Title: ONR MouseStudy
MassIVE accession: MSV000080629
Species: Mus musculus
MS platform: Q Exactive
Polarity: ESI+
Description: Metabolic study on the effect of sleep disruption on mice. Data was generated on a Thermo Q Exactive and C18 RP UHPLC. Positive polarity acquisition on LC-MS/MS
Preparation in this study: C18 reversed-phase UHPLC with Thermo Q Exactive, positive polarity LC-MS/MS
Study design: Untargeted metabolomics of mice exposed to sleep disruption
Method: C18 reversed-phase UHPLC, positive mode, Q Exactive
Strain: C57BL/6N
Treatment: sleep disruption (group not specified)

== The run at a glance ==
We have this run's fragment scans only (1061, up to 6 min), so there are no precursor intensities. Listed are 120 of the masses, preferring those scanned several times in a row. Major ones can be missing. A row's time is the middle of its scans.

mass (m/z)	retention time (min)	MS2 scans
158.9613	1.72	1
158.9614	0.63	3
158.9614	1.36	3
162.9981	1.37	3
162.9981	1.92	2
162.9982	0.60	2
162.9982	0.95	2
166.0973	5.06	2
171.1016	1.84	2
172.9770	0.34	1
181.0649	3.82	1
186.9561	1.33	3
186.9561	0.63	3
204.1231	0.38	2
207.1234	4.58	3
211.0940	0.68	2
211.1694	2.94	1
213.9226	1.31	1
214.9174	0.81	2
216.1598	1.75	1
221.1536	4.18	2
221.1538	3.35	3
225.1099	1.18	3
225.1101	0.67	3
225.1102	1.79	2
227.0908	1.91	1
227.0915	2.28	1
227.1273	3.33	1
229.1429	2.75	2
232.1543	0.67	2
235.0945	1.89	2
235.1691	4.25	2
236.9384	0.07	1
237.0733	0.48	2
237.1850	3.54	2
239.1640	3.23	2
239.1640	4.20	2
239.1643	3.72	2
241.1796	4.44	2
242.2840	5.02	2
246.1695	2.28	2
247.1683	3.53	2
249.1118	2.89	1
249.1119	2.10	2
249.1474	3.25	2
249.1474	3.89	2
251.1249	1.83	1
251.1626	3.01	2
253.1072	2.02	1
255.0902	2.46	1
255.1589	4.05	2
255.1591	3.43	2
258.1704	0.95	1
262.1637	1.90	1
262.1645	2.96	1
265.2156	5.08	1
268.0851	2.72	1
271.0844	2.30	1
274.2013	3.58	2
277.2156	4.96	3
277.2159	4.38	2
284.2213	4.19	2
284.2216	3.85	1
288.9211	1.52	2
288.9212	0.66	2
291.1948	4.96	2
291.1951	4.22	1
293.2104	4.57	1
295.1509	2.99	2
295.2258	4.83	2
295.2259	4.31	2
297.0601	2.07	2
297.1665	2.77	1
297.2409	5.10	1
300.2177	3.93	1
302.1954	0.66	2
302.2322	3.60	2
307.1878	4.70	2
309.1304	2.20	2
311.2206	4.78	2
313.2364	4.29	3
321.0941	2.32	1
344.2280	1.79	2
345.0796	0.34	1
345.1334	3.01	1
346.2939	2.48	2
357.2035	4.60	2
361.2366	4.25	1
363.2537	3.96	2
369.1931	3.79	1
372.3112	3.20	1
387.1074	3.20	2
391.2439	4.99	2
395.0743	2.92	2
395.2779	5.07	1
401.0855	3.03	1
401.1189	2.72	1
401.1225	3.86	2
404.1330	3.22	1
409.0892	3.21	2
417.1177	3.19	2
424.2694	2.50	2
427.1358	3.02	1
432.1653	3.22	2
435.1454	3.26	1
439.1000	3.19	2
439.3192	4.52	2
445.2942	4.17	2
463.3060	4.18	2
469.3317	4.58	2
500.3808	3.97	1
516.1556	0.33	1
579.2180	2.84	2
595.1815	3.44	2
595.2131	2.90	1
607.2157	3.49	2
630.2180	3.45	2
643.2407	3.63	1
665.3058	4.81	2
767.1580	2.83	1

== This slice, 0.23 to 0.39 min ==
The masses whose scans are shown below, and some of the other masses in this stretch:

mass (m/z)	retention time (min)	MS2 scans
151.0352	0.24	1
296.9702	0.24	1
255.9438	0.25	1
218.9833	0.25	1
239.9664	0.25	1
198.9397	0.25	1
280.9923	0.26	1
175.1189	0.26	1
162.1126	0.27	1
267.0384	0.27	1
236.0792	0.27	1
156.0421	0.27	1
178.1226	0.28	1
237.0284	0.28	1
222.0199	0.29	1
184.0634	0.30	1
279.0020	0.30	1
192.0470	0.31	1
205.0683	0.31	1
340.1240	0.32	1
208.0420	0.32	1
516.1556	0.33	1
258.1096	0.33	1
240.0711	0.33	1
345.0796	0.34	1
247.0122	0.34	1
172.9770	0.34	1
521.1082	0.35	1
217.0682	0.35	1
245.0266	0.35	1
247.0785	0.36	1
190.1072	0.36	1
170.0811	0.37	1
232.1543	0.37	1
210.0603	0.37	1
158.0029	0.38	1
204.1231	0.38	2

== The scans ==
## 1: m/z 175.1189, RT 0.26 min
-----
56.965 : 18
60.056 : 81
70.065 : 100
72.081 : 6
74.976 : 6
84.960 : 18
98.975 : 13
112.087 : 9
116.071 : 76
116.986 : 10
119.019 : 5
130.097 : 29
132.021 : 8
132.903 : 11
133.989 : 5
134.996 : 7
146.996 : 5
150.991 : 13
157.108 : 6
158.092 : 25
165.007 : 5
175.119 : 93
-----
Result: Assigned ions: 116.071 C5H10NO2+, 70.065 C4H8N+. Formula C6H14N4O2, ion [M+H]+. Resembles Arginine (N=C(N)NCCCC(N)C(=O)O) but not peak for peak; possibly an isomer.

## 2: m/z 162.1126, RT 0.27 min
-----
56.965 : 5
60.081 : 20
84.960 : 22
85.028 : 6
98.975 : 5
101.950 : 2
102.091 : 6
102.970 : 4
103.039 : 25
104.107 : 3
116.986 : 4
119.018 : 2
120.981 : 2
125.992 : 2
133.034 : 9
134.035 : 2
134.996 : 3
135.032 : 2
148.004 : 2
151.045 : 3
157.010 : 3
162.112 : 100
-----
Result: Fragments: 103.039 C4H7O3+, 60.081 C3H10N+. The ion is C7H16NO3+.

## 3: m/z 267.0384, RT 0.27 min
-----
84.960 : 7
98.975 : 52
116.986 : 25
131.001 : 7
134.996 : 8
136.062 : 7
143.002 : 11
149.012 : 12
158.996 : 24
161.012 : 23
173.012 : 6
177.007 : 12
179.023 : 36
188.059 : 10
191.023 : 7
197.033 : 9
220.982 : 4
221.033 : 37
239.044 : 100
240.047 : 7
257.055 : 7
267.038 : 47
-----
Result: Reads as metal adduct ion.

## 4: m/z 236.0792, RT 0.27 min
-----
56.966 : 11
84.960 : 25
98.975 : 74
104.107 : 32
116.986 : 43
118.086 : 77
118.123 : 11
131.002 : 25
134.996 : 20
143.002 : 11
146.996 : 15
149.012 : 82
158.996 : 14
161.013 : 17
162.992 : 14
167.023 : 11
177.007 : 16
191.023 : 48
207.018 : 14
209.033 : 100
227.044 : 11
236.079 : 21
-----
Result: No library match. Formula: undetermined. Neutral losses: C2H7N to 191.023. Small ions: 118.086 C5H12NO2+, 104.107 C5H14NO+. Often a marker: 104.107 (choline); isomers are possible.

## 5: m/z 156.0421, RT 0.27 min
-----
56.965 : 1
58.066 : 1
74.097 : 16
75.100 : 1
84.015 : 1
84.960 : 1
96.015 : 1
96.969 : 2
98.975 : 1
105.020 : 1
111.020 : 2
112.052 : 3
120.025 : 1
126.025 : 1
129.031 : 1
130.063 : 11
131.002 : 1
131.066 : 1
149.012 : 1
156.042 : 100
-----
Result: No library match. Formula: undetermined. Neutral losses: CO2 to 112.052, CH3NO to 111.020, C3H9N to 96.969.

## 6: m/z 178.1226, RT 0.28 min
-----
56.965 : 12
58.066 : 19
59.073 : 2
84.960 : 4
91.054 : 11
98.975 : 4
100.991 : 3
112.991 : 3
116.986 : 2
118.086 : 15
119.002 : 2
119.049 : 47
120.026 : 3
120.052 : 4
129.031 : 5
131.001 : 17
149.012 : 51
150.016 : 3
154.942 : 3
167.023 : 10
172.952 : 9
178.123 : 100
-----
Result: Ion formula probably C11H16NO+. A better scan would help confirm this.

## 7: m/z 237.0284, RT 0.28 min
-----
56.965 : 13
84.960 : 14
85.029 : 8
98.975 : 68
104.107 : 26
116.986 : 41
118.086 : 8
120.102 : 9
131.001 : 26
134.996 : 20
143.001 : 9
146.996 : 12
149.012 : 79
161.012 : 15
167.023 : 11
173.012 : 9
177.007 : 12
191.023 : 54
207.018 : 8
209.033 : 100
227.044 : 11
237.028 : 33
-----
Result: Reads as calcium adduct ion (CaC6H13O7+).

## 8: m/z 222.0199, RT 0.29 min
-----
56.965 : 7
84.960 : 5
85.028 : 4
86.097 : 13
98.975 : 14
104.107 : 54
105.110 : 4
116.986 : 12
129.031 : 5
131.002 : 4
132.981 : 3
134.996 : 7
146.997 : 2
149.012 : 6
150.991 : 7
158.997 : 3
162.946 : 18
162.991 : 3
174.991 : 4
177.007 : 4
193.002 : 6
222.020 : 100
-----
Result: Ion formula probably C5H13KNO4S+. This ion alone may not settle the call.

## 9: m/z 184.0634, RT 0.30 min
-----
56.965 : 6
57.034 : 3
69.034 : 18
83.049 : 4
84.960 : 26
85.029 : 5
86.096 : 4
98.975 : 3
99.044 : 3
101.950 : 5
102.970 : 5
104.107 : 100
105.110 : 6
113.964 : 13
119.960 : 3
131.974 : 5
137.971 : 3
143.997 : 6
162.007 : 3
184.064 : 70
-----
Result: Fragments: 104.107 C5H14NO+, 85.029 C4H5O2+, 69.034 C4H5O+. [M+H]+ of C5H13NO4S; best candidate, uncertain: choline sulfate, C[N+](C)(C)CCOS(=O)(=O)[O-].
Candidates for C5H13NO4S [M+H]+, with the chance of each: choline sulfate, C[N+](C)(C)CCOS(=O)(=O)[O-]: 64% | not listed: 36%

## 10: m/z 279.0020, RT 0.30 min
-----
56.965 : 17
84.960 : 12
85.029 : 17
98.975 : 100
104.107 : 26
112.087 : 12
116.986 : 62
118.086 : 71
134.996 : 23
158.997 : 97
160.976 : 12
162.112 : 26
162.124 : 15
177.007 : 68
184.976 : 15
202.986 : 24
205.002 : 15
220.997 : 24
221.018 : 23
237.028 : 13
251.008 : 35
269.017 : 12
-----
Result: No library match. Formula: undetermined. Neutral losses: CO to 251.008, C2H2O3 to 205.002. Small ions: 85.029 C4H5O2+.

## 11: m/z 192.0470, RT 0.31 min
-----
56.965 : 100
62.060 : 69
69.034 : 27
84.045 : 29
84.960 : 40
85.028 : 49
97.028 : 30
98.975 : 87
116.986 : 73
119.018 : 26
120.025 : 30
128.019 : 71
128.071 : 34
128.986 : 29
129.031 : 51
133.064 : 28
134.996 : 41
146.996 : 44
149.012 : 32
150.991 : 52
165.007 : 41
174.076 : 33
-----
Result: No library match. Formula: undetermined. Small ions: 62.060 C2H8NO+.

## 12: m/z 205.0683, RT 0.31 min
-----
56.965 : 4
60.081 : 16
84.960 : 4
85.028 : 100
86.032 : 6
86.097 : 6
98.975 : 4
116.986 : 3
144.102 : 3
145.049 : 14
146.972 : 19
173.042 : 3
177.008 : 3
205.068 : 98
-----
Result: Likely Mannitol, OCC(O)C(O)C(O)C(O)CO or a close isomer (C6H14O6, [M+Na]+). Likely class: Organooxygen compounds.

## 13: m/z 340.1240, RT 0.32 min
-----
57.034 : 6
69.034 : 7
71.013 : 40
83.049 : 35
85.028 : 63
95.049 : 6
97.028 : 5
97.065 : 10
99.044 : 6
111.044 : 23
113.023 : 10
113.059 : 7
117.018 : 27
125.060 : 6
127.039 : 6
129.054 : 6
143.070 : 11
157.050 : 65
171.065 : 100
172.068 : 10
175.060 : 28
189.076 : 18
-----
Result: C12H22NO10+; most likely C12H18O10 as [M+NH4]+. No structure assigned.
Candidates for C12H18O10 [M+NH4]+, with the chance of each: Lepidimoic acid, CC1OC(O)C(OC2OC(C(=O)O)=CC(O)C2O)C(O)C1O: 17% | CC(O)C(O)C(O)C(C=O)OC1OC(C(=O)O)=CC(O)C1O: 3% | not listed: 80%

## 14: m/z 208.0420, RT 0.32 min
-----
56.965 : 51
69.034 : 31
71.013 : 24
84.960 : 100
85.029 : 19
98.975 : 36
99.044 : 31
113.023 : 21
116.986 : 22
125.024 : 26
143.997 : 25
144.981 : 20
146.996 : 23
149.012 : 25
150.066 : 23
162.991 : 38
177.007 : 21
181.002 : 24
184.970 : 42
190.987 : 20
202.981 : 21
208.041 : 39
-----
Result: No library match. Formula: undetermined. Small ions: 71.013 C3H3O2+, 69.034 C4H5O+.

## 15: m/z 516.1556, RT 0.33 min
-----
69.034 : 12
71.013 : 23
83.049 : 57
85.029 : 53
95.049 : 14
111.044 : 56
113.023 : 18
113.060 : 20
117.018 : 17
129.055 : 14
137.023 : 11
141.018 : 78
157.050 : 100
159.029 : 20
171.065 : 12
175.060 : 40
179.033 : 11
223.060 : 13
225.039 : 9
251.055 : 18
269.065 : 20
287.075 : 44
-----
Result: Ion formula probably C18H30NO16+.
Candidates for C18H26O16 [M+NH4]+, with the chance of each: CC1OC(OC2C(C(=O)O)OC(O)C(O)C2O)C(OC2OC(C(=O)O)=CC(O)C2O)C(O)C1O: 16% | O=C(O)C1OC(OC2COC3C(OC4OC(C(=O)O)C(O)C(O)C4O)COC23)C(O)C(O)C1O: 5% | not listed: 79%

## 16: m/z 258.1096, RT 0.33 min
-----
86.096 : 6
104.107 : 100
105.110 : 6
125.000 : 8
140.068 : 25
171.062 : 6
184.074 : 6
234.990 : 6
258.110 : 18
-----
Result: Level 3: C8H21NO6P | [M]+ | Glycero-3-phosphocholine or isomer | C[N+](C)(C)CCOP(=O)(O)OCC(O)CO

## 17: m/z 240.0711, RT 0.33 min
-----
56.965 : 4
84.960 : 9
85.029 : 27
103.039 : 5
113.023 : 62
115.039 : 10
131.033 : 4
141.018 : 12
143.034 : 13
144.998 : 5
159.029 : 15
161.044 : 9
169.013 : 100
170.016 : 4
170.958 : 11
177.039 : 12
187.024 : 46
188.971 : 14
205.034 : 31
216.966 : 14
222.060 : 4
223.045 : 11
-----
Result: Fragments: 187.024 C7H7O6+, 169.013 C7H5O5+, 113.023 C5H5O3+. C7H14NO8+; most likely C7H10O8 as [M+NH4]+. No structure assigned.

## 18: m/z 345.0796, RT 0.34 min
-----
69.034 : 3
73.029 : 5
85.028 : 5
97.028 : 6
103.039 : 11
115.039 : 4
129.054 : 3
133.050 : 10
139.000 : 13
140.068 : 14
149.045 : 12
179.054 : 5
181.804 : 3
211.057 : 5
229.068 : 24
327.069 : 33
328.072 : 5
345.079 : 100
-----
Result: Comes out with scan 13, and together they fit one molecule, C12H18O10, as [M+NH4]+ there and [M+Na]+ here. So this ion is probably C12H18NaO10+.
Candidates for C12H18O10 [M+Na]+, with the chance of each: Lepidimoic acid, CC1OC(O)C(OC2OC(C(=O)O)=CC(O)C2O)C(O)C1O: 44% | not listed: 56%

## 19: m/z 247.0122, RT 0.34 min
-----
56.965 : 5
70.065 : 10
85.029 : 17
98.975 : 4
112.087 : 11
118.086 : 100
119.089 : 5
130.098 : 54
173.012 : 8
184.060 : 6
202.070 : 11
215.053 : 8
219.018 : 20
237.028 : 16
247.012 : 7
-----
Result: Reads as calcium adduct ion (CaC7H11O7+). A better scan would help confirm this.

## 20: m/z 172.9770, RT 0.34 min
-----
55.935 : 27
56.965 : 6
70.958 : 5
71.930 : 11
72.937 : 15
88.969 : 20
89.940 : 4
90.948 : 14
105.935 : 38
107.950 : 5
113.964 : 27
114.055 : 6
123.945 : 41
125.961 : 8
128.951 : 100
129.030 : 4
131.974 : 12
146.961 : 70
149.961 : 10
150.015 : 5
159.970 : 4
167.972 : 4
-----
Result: Reads as inorganic or metal-containing ion.

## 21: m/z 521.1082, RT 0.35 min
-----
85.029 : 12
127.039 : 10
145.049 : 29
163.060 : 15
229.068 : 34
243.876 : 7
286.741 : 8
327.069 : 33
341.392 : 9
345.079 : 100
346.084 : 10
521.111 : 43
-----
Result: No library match. Formula candidates: C22H26NaO11S+, score 0.38. Neutral losses: C6H8O6 to 345.079. Small ions: 85.029 C4H5O2+.

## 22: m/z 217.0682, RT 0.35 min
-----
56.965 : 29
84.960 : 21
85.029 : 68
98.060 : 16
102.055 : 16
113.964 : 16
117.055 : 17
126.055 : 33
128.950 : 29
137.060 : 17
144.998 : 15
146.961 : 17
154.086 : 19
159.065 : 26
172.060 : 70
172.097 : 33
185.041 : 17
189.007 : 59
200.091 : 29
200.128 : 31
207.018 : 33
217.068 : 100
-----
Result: Ion formula probably C7H14NaO6+. This ion alone may not settle the call. Much of the strong signal is not assigned to this ion.

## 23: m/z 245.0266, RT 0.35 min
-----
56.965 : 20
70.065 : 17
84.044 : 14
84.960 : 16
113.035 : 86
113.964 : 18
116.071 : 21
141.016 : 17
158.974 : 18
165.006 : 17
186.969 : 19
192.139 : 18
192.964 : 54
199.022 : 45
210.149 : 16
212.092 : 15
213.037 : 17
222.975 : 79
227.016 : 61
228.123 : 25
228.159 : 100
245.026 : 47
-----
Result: Appears at about the same time as scan 17, and the two masses fit one molecule, C7H10O8, as [M+NH4]+ there and [M+Na]+ here. From this scan alone: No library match. Formula: undetermined. Neutral losses: H2O to 227.016, CH2O2 to 199.022.

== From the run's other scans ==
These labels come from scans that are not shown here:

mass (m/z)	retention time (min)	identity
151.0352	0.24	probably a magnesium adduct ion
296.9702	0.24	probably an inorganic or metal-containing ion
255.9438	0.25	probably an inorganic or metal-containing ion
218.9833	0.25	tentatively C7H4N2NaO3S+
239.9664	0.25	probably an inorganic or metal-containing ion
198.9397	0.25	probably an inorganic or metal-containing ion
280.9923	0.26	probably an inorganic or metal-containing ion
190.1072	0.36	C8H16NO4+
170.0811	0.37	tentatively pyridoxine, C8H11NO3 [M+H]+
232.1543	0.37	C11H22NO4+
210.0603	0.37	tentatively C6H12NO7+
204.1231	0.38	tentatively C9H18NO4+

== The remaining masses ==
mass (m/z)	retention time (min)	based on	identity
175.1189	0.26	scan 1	tentatively Arginine or an isomer, C6H14N4O2 [M+H]+
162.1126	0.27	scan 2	C7H16NO3+
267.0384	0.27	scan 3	probably a metal adduct ion
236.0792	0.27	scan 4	unknown
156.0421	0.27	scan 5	unknown
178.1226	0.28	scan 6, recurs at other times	tentatively C11H16NO+ (perhaps background, or a peak's tail)
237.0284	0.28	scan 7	probably a calcium adduct ion
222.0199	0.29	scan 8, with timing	probably [M+K]+ of the molecule that gives 184.0634 (tentatively choline sulfate)
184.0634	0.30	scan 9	tentatively choline sulfate, C5H13NO4S [M+H]+
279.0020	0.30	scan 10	unknown
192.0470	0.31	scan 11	unknown
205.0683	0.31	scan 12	likely Mannitol or an isomer, C6H14O6 [M+Na]+
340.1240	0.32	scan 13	probably C12H18O10 [M+NH4]+
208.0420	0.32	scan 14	unknown
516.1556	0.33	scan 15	tentatively C18H30NO16+
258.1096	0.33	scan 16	tentatively Glycero-3-phosphocholine or an isomer, C8H21NO6P [M]+
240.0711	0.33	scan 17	probably C7H10O8 [M+NH4]+
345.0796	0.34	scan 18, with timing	probably [M+Na]+ of the molecule that gives 340.1240 (C12H18O10)
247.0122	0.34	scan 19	probably a calcium adduct ion
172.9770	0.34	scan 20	probably an inorganic or metal-containing ion
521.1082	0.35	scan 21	unknown
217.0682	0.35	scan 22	tentatively C7H14NaO6+ (the spectrum may be mixed)
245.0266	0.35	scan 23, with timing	probably [M+Na]+ of the molecule that gives 240.0711 (C7H10O8)
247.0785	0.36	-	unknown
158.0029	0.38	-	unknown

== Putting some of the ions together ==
- At 0.30 min, 2 masses probably come from one molecule, tentatively choline sulfate (C5H13NO4S): 184.0634 [M+H]+ and 222.0199 [M+K]+.
- At 0.32 min, 2 masses probably come from one molecule, C12H18O10: 340.1240 [M+NH4]+ and 345.0796 [M+Na]+.
- At 0.33 min, 2 masses probably come from one molecule, C7H10O8: 240.0711 [M+NH4]+ and 245.0266 [M+Na]+.